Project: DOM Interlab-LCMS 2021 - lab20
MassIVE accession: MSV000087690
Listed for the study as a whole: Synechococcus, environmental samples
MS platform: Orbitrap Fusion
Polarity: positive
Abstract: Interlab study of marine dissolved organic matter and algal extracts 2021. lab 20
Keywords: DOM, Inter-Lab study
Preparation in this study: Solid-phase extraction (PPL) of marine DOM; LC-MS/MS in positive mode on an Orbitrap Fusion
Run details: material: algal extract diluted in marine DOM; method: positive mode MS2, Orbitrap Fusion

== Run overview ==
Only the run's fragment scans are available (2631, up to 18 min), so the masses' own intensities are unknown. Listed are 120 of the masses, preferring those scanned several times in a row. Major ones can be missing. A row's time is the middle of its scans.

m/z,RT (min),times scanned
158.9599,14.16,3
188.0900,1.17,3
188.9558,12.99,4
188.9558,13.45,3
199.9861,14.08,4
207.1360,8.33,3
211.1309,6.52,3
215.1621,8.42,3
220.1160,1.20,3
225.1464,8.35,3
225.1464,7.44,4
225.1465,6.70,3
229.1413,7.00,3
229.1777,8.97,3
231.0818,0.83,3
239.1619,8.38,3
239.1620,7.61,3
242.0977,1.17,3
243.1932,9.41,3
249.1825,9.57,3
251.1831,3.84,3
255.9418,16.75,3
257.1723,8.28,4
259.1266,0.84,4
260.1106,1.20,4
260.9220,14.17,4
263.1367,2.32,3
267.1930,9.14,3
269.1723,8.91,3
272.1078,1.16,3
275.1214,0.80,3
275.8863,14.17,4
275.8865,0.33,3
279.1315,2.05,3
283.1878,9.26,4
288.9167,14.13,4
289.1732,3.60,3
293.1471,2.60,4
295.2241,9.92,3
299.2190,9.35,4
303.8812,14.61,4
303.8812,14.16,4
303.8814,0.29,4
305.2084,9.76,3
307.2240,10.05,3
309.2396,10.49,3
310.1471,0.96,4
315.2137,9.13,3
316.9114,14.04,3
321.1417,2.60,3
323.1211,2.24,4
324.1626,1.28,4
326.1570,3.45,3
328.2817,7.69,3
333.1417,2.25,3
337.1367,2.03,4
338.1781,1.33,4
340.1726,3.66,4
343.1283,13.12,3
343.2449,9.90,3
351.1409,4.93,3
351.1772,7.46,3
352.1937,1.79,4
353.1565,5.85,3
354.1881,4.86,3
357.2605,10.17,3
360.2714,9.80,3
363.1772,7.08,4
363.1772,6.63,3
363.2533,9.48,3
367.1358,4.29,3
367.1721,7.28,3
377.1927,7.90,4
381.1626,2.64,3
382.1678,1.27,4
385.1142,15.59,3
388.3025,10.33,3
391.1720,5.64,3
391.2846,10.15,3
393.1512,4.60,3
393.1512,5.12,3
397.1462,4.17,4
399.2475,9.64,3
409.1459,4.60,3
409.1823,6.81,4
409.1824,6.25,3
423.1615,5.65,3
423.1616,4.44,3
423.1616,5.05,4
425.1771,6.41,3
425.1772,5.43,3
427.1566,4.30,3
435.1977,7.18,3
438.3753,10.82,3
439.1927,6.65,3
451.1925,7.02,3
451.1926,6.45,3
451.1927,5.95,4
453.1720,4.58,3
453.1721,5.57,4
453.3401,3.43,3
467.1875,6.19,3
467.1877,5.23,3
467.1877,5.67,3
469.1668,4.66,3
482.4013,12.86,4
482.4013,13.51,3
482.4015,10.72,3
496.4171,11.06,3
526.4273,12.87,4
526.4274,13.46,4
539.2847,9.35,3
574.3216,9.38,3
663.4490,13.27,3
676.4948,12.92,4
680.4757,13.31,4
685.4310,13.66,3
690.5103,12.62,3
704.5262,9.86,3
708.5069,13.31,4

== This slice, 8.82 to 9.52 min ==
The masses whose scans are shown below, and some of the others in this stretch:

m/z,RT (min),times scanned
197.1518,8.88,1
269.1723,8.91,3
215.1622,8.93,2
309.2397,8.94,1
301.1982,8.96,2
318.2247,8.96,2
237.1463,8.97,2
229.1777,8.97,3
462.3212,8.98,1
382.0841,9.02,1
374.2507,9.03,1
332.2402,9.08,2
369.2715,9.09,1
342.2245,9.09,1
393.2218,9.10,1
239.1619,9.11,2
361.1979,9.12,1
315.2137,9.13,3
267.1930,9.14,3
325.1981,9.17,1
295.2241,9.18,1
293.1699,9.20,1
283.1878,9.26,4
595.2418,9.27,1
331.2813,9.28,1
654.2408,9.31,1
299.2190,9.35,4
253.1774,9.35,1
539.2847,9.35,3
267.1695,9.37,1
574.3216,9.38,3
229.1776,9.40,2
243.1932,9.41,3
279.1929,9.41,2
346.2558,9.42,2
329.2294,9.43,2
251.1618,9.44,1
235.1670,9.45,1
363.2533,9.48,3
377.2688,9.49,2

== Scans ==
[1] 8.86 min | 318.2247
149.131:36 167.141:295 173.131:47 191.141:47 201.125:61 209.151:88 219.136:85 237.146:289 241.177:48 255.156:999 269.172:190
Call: Ion C16H32NO5+, likely [M+NH4]+ of C16H28O5; structure open. Confidence 0.97.
Possible structures for C16H28O5 [M+NH4]+ (probability): dimethyl 3-oxotetradecanedioate, COC(=O)CCCCCCCCCCC(=O)CC(=O)OC 33% | not listed 67%
Fragment ions: 167.141 = C11H19O+ (loss of C5H13NO4) | 173.131 = C13H17+ | 191.141 = C13H19O+ | 201.125 = C14H17O+ | 209.151 = C13H21O2+ | 219.136 = C14H19O2+ | 237.146 = C14H21O3+ | 241.177 = C14H25O3+ (loss of C2H7NO2) | 255.156 = C14H23O4+ | 269.172 = C15H25O4+

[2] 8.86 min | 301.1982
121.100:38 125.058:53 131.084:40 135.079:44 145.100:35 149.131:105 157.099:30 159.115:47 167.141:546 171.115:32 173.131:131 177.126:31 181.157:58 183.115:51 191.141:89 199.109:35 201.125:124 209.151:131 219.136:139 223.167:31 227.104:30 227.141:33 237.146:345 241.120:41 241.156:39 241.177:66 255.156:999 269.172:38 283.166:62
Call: Elutes with scan 1, and the two masses fit one molecule, C16H28O5, as [M+NH4]+ there and [M+H]+ here. That would make the ion C16H29O5+.
Fragment ions: 125.058 = C7H9O2+ (loss of C9H20O3) | 131.084 = C10H11+ | 135.079 = C9H11O+ | 149.131 = C11H17+ (loss of C5H12O5) | 159.115 = C12H15+ | 167.141 = C11H19O+ (loss of C5H10O4) | 173.131 = C13H17+ | 181.157 = C12H21O+ (loss of C4H8O4) | 183.115 = C14H15+ | 191.141 = C13H19O+ | 201.125 = C14H17O+ | 209.151 = C13H21O2+ (loss of C3H8O3) | 219.136 = C14H19O2+ | 237.146 = C14H21O3+ | 241.177 = C14H25O3+ (loss of C2H4O2) | 255.156 = C14H23O4+ (loss of C2H6O)

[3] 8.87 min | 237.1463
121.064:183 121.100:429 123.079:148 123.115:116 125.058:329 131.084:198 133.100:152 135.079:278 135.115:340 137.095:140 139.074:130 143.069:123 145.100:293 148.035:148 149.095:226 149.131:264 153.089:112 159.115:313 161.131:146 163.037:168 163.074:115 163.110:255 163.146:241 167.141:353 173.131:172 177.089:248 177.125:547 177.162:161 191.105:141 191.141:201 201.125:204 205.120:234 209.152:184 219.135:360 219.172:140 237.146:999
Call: Ion formula C14H21O3+; adduct and structure open. Possibly formed in the source. Confidence 0.99.
Fragment ions: 121.064 = C8H9O+ (loss of C6H12O2) | 121.100 = C9H13+ (loss of C5H8O3) | 123.079 = C8H11O+ (loss of C6H10O2) | 123.115 = C9H15+ (loss of C5H6O3) | 125.058 = C7H9O2+ (loss of C7H12O) | 131.084 = C10H11+ (loss of C4H10O3) | 133.100 = C10H13+ (loss of C4H8O3) | 135.079 = C9H11O+ (loss of C5H10O2) | 135.115 = C10H15+ (loss of C4H6O3) | 137.095 = C9H13O+ (loss of C5H8O2) | 139.074 = C8H11O2+ (loss of C6H10O) | 143.069 = C7H11O3+ (loss of C7H10) | 145.100 = C11H13+ (loss of C3H8O3) | 149.095 = C10H13O+ (loss of C4H8O2) | 149.131 = C11H17+ (loss of C3H4O3) | 153.089 = C9H13O2+ (loss of C5H8O) | 159.115 = C12H15+ (loss of C2H6O3) | 161.131 = C12H17+ (loss of C2H4O3) | 163.074 = C10H11O2+ (loss of C4H10O) | 163.110 = C11H15O+ (loss of C3H6O2) | 163.146 = C12H19+ (loss of C2H2O3) | 167.141 = C11H19O+ (loss of C3H2O2) | 173.131 = C13H17+ (loss of CH2O2 + H2O) | 177.089 = C11H13O2+ (loss of C3H8O) | 177.125 = C12H17O+ (loss of C2H4O2) | 191.105 = C12H15O2+ (loss of C2H6O) | 191.141 = C13H19O+ (loss of CH2O2) | 201.125 = C14H17O+ (loss of 2 H2O) | 205.120 = C13H17O2+ (loss of CH4O) | 209.152 = C13H21O2+ (loss of CO) | 219.135 = C14H19O2+ (loss of H2O) | 237.146 = precursor

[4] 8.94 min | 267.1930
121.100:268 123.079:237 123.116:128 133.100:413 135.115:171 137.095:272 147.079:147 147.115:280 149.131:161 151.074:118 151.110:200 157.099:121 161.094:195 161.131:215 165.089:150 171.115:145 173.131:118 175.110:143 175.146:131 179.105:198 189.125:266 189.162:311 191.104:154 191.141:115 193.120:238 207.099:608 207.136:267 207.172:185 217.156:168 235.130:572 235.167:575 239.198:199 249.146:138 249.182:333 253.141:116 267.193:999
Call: Ion formula C16H27O3+; adduct and structure open. Confidence 1.00.
Fragment ions: 121.100 = C9H13+ (loss of C7H14O3) | 123.079 = C8H11O+ (loss of C8H16O2) | 123.116 = C9H15+ (loss of C7H12O3) | 133.100 = C10H13+ (loss of C6H14O3) | 135.115 = C10H15+ (loss of C6H12O3) | 137.095 = C9H13O+ (loss of C7H14O2) | 147.115 = C11H15+ (loss of C5H12O3) | 149.131 = C11H17+ (loss of C5H10O3) | 151.074 = C9H11O2+ (loss of C7H16O) | 151.110 = C10H15O+ (loss of C6H12O2) | 161.131 = C12H17+ (loss of C4H10O3) | 165.089 = C10H13O2+ (loss of C6H14O) | 171.115 = C13H15+ | 173.131 = C13H17+ | 175.146 = C13H19+ (loss of C3H8O3) | 179.105 = C11H15O2+ (loss of C5H12O) | 189.125 = C13H17O+ | 189.162 = C14H21+ (loss of C2H6O3) | 191.141 = C13H19O+ (loss of C3H8O2) | 193.120 = C12H17O2+ (loss of C4H10O) | 207.136 = C13H19O2+ (loss of C3H8O) | 207.172 = C14H23O+ (loss of C2H4O2) | 217.156 = C15H21O+ | 235.167 = C15H23O2+ (loss of CH4O) | 239.198 = C15H27O2+ (loss of CO) | 249.182 = C16H25O2+ (loss of H2O) | 267.193 = precursor

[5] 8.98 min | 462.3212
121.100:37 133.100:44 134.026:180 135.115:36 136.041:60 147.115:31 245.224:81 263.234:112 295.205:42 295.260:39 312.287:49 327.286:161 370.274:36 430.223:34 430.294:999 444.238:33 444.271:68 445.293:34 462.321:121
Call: Ion C24H48NO5S+, likely [M+H]+ of C24H47NO5S; structure open. Confidence 0.85.
Fragment ions: 133.100 = C10H13+ | 134.026 = C4H8NO2S+ | 136.041 = C4H10NO2S+ | 245.224 = C18H29+ | 263.234 = C18H31O+ | 312.287 = C19H38NO2+ (loss of C5H10O3S) | 327.286 = C20H39O3+ (loss of C4H9NO2S) | 430.294 = C23H44NO4S+ (loss of CH4O) | 462.321 = precursor

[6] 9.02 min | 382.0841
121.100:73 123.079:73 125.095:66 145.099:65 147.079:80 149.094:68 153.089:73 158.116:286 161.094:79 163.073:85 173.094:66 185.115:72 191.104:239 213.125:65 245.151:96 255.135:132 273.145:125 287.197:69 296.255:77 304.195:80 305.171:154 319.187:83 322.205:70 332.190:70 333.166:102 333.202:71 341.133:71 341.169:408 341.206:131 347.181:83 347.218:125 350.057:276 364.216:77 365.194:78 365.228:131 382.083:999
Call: Mass differences fit CH4O to 350.057. Small ions: 161.094 C11H13O+, 158.116 C8H16NO2+, 153.089 C9H13O2+, 149.094 C10H13O+, 147.079 C10H11O+, 145.099 C11H13+, 125.095 C8H13O+, 123.079 C8H11O+, 121.100 C9H13+.

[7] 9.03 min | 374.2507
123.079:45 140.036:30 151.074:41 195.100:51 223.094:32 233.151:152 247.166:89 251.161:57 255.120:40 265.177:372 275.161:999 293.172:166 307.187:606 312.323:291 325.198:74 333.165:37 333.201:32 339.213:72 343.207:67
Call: Ion C19H36NO6+, likely [M+NH4]+ of C19H32O6; structure open. Confidence 0.73.
Fragment ions: 123.079 = C8H11O+ | 151.074 = C9H11O2+ | 195.100 = C11H15O3+ | 247.166 = C16H23O2+ | 265.177 = C16H25O3+ | 275.161 = C17H23O3+ | 293.172 = C17H25O4+ | 307.187 = C18H27O4+ | 325.198 = C18H29O5+ | 339.213 = C19H31O5+ (loss of H2O + NH3) | 343.207 = C18H31O6+ (loss of CH5N)

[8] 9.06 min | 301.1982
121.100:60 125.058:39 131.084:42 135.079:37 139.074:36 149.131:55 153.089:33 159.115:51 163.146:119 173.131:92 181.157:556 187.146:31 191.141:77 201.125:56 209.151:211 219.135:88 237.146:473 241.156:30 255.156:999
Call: Comes out with scan 1, and together they fit one molecule, C16H28O5, as [M+NH4]+ there and [M+H]+ here. So this ion is probably C16H29O5+.
Fragment ions: 121.100 = C9H13+ (loss of C7H16O5) | 131.084 = C10H11+ | 149.131 = C11H17+ (loss of C5H12O5) | 159.115 = C12H15+ | 163.146 = C12H19+ (loss of C4H10O5) | 173.131 = C13H17+ | 181.157 = C12H21O+ (loss of C4H8O4) | 191.141 = C13H19O+ | 201.125 = C14H17O+ | 209.151 = C13H21O2+ (loss of C3H8O3) | 219.135 = C14H19O2+ | 237.146 = C14H21O3+ | 255.156 = C14H23O4+ (loss of C2H6O)

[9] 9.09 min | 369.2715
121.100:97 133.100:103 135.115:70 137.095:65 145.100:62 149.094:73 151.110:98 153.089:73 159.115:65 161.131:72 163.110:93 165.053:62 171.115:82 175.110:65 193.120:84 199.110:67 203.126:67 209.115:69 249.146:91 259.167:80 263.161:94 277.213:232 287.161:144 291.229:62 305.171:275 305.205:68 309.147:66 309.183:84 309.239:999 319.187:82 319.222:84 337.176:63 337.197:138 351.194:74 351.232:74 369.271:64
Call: Small ions: 163.110 C11H15O+, 161.131 C12H17+, 159.115 C12H15+, 153.089 C9H13O2+, 151.110 C10H15O+, 149.094 C10H13O+, 145.100 C11H13+, 137.095 C9H13O+, 135.115 C10H15+, 133.100 C10H13+, 121.100 C9H13+. Candidate ion formulas, none certain: C20H37N2O4+ 0.25.

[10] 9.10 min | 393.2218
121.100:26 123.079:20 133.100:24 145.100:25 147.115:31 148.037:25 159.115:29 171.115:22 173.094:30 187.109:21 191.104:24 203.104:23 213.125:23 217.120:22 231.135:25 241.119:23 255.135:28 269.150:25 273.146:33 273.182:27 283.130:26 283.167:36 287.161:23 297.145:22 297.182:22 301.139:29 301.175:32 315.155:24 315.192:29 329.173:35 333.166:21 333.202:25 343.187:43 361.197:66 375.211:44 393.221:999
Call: Tentative composition C20H34NaO6+. Another ion of the same compound would help confirm this. Confidence 0.65.
Fragment ions: 121.100 = C9H13+ | 123.079 = C8H11O+ | 133.100 = C10H13+ | 145.100 = C11H13+ | 147.115 = C11H15+ | 159.115 = C12H15+ | 171.115 = C13H15+ | 173.094 = C12H13O+ | 187.109 = C13H15O+ | 191.104 = C12H15O2+ | 203.104 = C13H15O2+ | 213.125 = C15H17O+ | 255.135 = C17H19O2+ | 269.150 = C18H21O2+ | 273.146 = C17H21O3+ | 273.182 = C18H25O2+ | 283.167 = C19H23O2+ | 287.161 = C18H23O3+ | 297.182 = C20H25O2+ | 315.192 = C20H27O3+ | 333.202 = C20H29O4+ | 375.211 = C20H32NaO5+ (loss of H2O) | 393.221 = precursor

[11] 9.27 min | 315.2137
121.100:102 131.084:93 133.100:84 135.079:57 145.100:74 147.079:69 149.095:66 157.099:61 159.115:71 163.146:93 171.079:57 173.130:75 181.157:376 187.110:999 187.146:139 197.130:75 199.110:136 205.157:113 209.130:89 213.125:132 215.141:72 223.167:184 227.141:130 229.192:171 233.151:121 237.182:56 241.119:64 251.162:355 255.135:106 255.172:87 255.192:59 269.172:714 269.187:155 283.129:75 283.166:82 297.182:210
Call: Ion C17H31O5+, likely [M+H]+ of C17H30O5; structure open. Confidence 0.87.
Fragment ions: 121.100 = C9H13+ (loss of C8H18O5) | 131.084 = C10H11+ | 133.100 = C10H13+ | 135.079 = C9H11O+ | 145.100 = C11H13+ | 147.079 = C10H11O+ | 149.095 = C10H13O+ | 157.099 = C12H13+ | 159.115 = C12H15+ | 163.146 = C12H19+ (loss of C5H12O5) | 171.079 = C12H11O+ | 173.130 = C13H17+ | 181.157 = C12H21O+ (loss of C5H10O4) | 187.146 = C14H19+ | 197.130 = C15H17+ | 199.110 = C14H15O+ | 205.157 = C14H21O+ | 213.125 = C15H17O+ | 215.141 = C15H19O+ | 223.167 = C14H23O2+ (loss of C3H8O3) | 227.141 = C16H19O+ | 233.151 = C15H21O2+ | 237.182 = C15H25O2+ (loss of C2H6O3) | 251.162 = C15H23O3+ | 255.192 = C15H27O3+ (loss of C2H4O2) | 269.172 = C15H25O4+ (loss of C2H6O)

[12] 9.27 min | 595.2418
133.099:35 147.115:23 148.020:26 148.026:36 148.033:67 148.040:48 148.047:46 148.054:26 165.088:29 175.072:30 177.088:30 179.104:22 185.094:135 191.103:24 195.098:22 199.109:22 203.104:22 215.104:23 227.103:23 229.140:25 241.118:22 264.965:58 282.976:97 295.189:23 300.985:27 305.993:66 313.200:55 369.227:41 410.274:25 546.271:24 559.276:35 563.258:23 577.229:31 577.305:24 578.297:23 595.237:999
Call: Unassigned.

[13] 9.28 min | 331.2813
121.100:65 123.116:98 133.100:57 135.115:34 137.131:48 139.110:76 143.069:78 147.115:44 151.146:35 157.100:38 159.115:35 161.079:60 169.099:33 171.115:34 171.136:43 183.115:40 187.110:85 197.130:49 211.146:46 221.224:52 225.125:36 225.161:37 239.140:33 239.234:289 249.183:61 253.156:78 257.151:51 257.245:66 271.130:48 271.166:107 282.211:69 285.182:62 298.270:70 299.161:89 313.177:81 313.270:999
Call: Ion C19H39O4+, likely [M+H]+ of C19H38O4; structure open. Confidence 0.90.
Fragment ions: 121.100 = C9H13+ | 123.116 = C9H15+ | 133.100 = C10H13+ | 137.131 = C10H17+ | 139.110 = C9H15O+ | 143.069 = C7H11O3+ | 147.115 = C11H15+ | 161.079 = C7H13O4+ (loss of C12H26) | 171.136 = C10H19O2+ (loss of C9H20O2) | 221.224 = C16H29+ | 239.234 = C16H31O+ (loss of C3H8O3) | 257.245 = C16H33O2+ (loss of C3H6O2) | 313.270 = C19H37O3+ (loss of H2O)

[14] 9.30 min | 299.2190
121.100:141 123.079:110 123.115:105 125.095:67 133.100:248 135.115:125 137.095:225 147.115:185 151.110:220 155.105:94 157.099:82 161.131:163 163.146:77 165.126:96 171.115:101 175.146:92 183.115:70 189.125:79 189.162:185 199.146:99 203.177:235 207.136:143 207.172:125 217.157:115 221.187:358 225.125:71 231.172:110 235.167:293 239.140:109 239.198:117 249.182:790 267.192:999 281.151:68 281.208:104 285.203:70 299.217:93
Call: A weak lead: FA 16:2;O2 methyl ester, C17H30O4, [M+H]+. Confidence 0.54.
Fragment ions: 121.100 = C9H13+ (loss of C8H18O4) | 123.079 = C8H11O+ (loss of C9H20O3) | 123.115 = C9H15+ (loss of C8H16O4) | 125.095 = C8H13O+ (loss of C9H18O3) | 133.100 = C10H13+ | 135.115 = C10H15+ (loss of C7H16O4) | 137.095 = C9H13O+ (loss of C8H18O3) | 147.115 = C11H15+ | 151.110 = C10H15O+ (loss of C7H16O3) | 155.105 = C9H15O2+ (loss of C8H16O2) | 157.099 = C12H13+ | 161.131 = C12H17+ | 163.146 = C12H19+ (loss of C5H12O4) | 165.126 = C11H17O+ (loss of C6H14O3) | 183.115 = C14H15+ | 189.162 = C14H21+ | 199.146 = C15H19+ | 203.177 = C15H23+ | 207.172 = C14H23O+ (loss of C3H8O3) | 217.157 = C15H21O+ | 221.187 = C15H25O+ (loss of C2H6O3) | 231.172 = C16H23O+ | 235.167 = C15H23O2+ | 239.198 = C15H27O2+ (loss of C2H4O2) | 249.182 = C16H25O2+ | 267.192 = C16H27O3+ (loss of CH4O) | 281.208 = C17H29O3+ (loss of H2O) | 285.203 = C16H29O4+ (loss of CH2) | 299.217 = precursor

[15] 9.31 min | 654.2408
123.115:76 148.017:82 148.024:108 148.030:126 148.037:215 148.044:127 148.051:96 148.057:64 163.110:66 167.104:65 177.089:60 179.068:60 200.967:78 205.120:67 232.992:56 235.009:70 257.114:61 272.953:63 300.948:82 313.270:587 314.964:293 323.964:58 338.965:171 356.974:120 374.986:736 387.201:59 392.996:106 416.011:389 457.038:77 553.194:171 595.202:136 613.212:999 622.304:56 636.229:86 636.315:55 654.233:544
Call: Small ions: 163.110 C11H15O+, 148.037 C8H6NO2+, 123.115 C9H15+.

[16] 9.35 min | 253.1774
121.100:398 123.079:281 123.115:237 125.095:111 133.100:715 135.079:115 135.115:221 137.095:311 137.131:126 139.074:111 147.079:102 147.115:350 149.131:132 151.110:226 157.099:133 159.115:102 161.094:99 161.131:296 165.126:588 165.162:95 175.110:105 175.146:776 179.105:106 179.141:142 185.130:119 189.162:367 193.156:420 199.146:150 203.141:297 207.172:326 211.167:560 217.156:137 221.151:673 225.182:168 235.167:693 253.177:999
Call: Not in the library, but it fragments like Terrecyclic Acid (C=C1C(=O)CC2C3CCC(C(=O)O)C12CC3(C)C) offset by +4.0313 = +H4. Ion C15H25O3+, neutral C15H24O3. The scaffold is a hypothesis.
Fragment ions: 121.100 = C9H13+ (loss of C6H12O3) | 123.079 = C8H11O+ (loss of C7H14O2) | 123.115 = C9H15+ (loss of C6H10O3) | 133.100 = C10H13+ (loss of C5H12O3) | 135.115 = C10H15+ (loss of C5H10O3) | 137.095 = C9H13O+ (loss of C6H12O2) | 137.131 = C10H17+ (loss of C5H8O3) | 147.115 = C11H15+ (loss of C4H10O3) | 149.131 = C11H17+ (loss of C4H8O3) | 151.110 = C10H15O+ (loss of C5H10O2) | 157.099 = C12H13+ | 159.115 = C12H15+ | 161.131 = C12H17+ (loss of C3H8O3) | 165.126 = C11H17O+ (loss of C4H8O2) | 165.162 = C12H21+ (loss of C3H4O3) | 175.110 = C12H15O+ | 175.146 = C13H19+ (loss of C2H6O3) | 179.105 = C11H15O2+ (loss of C4H10O) | 179.141 = C12H19O+ (loss of C3H6O2) | 185.130 = C14H17+ | 189.162 = C14H21+ (loss of CH2O2 + H2O) | 193.156 = C13H21O+ (loss of C2H4O2) | 203.141 = C14H19O+ | 207.172 = C14H23O+ (loss of CH2O2) | 211.167 = C13H23O2+ (loss of C2H2O) | 217.156 = C15H21O+ (loss of 2 H2O) | 221.151 = C14H21O2+ (loss of CH4O) | 225.182 = C14H25O2+ (loss of CO) | 235.167 = C15H23O2+ (loss of H2O) | 253.177 = precursor

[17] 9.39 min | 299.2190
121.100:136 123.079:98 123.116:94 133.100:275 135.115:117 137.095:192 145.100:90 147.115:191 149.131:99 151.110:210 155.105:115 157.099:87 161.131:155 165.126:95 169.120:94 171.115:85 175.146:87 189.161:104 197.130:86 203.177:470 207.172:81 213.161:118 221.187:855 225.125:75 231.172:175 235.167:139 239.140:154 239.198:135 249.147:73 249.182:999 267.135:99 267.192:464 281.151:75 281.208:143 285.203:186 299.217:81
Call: A weak lead: FA 16:2;O2 methyl ester, C17H30O4, [M+H]+. Confidence 0.55.
Fragment ions: 121.100 = C9H13+ (loss of C8H18O4) | 123.079 = C8H11O+ (loss of C9H20O3) | 123.116 = C9H15+ (loss of C8H16O4) | 133.100 = C10H13+ | 135.115 = C10H15+ (loss of C7H16O4) | 137.095 = C9H13O+ (loss of C8H18O3) | 145.100 = C11H13+ | 147.115 = C11H15+ | 149.131 = C11H17+ (loss of C6H14O4) | 151.110 = C10H15O+ (loss of C7H16O3) | 155.105 = C9H15O2+ (loss of C8H16O2) | 157.099 = C12H13+ | 161.131 = C12H17+ | 165.126 = C11H17O+ (loss of C6H14O3) | 169.120 = C10H17O2+ (loss of C7H14O2) | 189.161 = C14H21+ | 197.130 = C15H17+ | 203.177 = C15H23+ | 207.172 = C14H23O+ (loss of C3H8O3) | 213.161 = C16H21+ | 221.187 = C15H25O+ (loss of C2H6O3) | 231.172 = C16H23O+ | 235.167 = C15H23O2+ | 239.198 = C15H27O2+ (loss of C2H4O2) | 249.182 = C16H25O2+ | 267.192 = C16H27O3+ (loss of CH4O) | 281.208 = C17H29O3+ (loss of H2O) | 285.203 = C16H29O4+ (loss of CH2) | 299.217 = precursor

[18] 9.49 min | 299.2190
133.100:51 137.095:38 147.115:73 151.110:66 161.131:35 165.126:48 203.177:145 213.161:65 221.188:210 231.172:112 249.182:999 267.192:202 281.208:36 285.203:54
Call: A weak lead: FA 16:2;O2 methyl ester, C17H30O4, [M+H]+. Confidence 0.54.
Fragment ions: 133.100 = C10H13+ | 147.115 = C11H15+ | 151.110 = C10H15O+ (loss of C7H16O3) | 165.126 = C11H17O+ (loss of C6H14O3) | 203.177 = C15H23+ | 213.161 = C16H21+ | 221.188 = C15H25O+ (loss of C2H6O3) | 231.172 = C16H23O+ | 249.182 = C16H25O2+ | 267.192 = C16H27O3+ (loss of CH4O) | 285.203 = C16H29O4+ (loss of CH2)

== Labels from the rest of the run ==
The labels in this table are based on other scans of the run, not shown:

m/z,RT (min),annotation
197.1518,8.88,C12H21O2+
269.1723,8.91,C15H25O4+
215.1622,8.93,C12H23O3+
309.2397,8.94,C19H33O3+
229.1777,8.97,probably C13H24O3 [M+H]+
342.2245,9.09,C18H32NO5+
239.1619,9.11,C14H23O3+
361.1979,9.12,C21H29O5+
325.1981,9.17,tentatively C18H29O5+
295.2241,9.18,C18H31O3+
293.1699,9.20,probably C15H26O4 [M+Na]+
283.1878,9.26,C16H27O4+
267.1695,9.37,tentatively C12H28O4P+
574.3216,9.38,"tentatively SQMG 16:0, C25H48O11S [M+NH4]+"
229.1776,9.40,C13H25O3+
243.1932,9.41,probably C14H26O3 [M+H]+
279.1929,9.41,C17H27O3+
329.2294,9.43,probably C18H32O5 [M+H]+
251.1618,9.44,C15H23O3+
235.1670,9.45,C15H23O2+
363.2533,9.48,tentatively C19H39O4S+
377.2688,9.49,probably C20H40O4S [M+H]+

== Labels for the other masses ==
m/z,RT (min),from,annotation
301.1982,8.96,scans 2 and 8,probably C16H28O5 [M+H]+
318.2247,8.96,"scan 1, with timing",probably [M+NH4]+ of the molecule that gives 301.1982 (C16H28O5)
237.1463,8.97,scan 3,C14H21O3+
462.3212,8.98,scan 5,probably C24H47NO5S [M+H]+
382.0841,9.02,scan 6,unlabelled
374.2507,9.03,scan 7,probably C19H32O6 [M+NH4]+
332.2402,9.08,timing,probably [M+NH4]+ of the molecule that gives 315.2137 (C17H30O5)
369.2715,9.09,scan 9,unlabelled
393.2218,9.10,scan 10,tentatively C20H34NaO6+
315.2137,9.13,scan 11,probably C17H30O5 [M+H]+
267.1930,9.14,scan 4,C16H27O3+
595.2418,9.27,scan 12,unlabelled
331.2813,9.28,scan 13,probably C19H38O4 [M+H]+
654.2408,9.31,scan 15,unlabelled
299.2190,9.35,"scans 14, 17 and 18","tentatively FA 16:2;O2 methyl ester, C17H30O4 [M+H]+"
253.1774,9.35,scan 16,C15H25O3+
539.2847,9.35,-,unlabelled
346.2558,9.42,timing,probably [M+NH4]+ of the molecule that gives 329.2294 (C18H32O5)

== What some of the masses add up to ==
- At 8.96 min, 2 masses probably come from one molecule, C16H28O5: 301.1982 [M+H]+ and 318.2247 [M+NH4]+.
- At 9.13 min, 2 masses probably come from one molecule, C17H30O5: 315.2137 [M+H]+ and 332.2402 [M+NH4]+.
- At 9.43 min, 2 masses probably come from one molecule, C18H32O5: 329.2294 [M+H]+ and 346.2558 [M+NH4]+.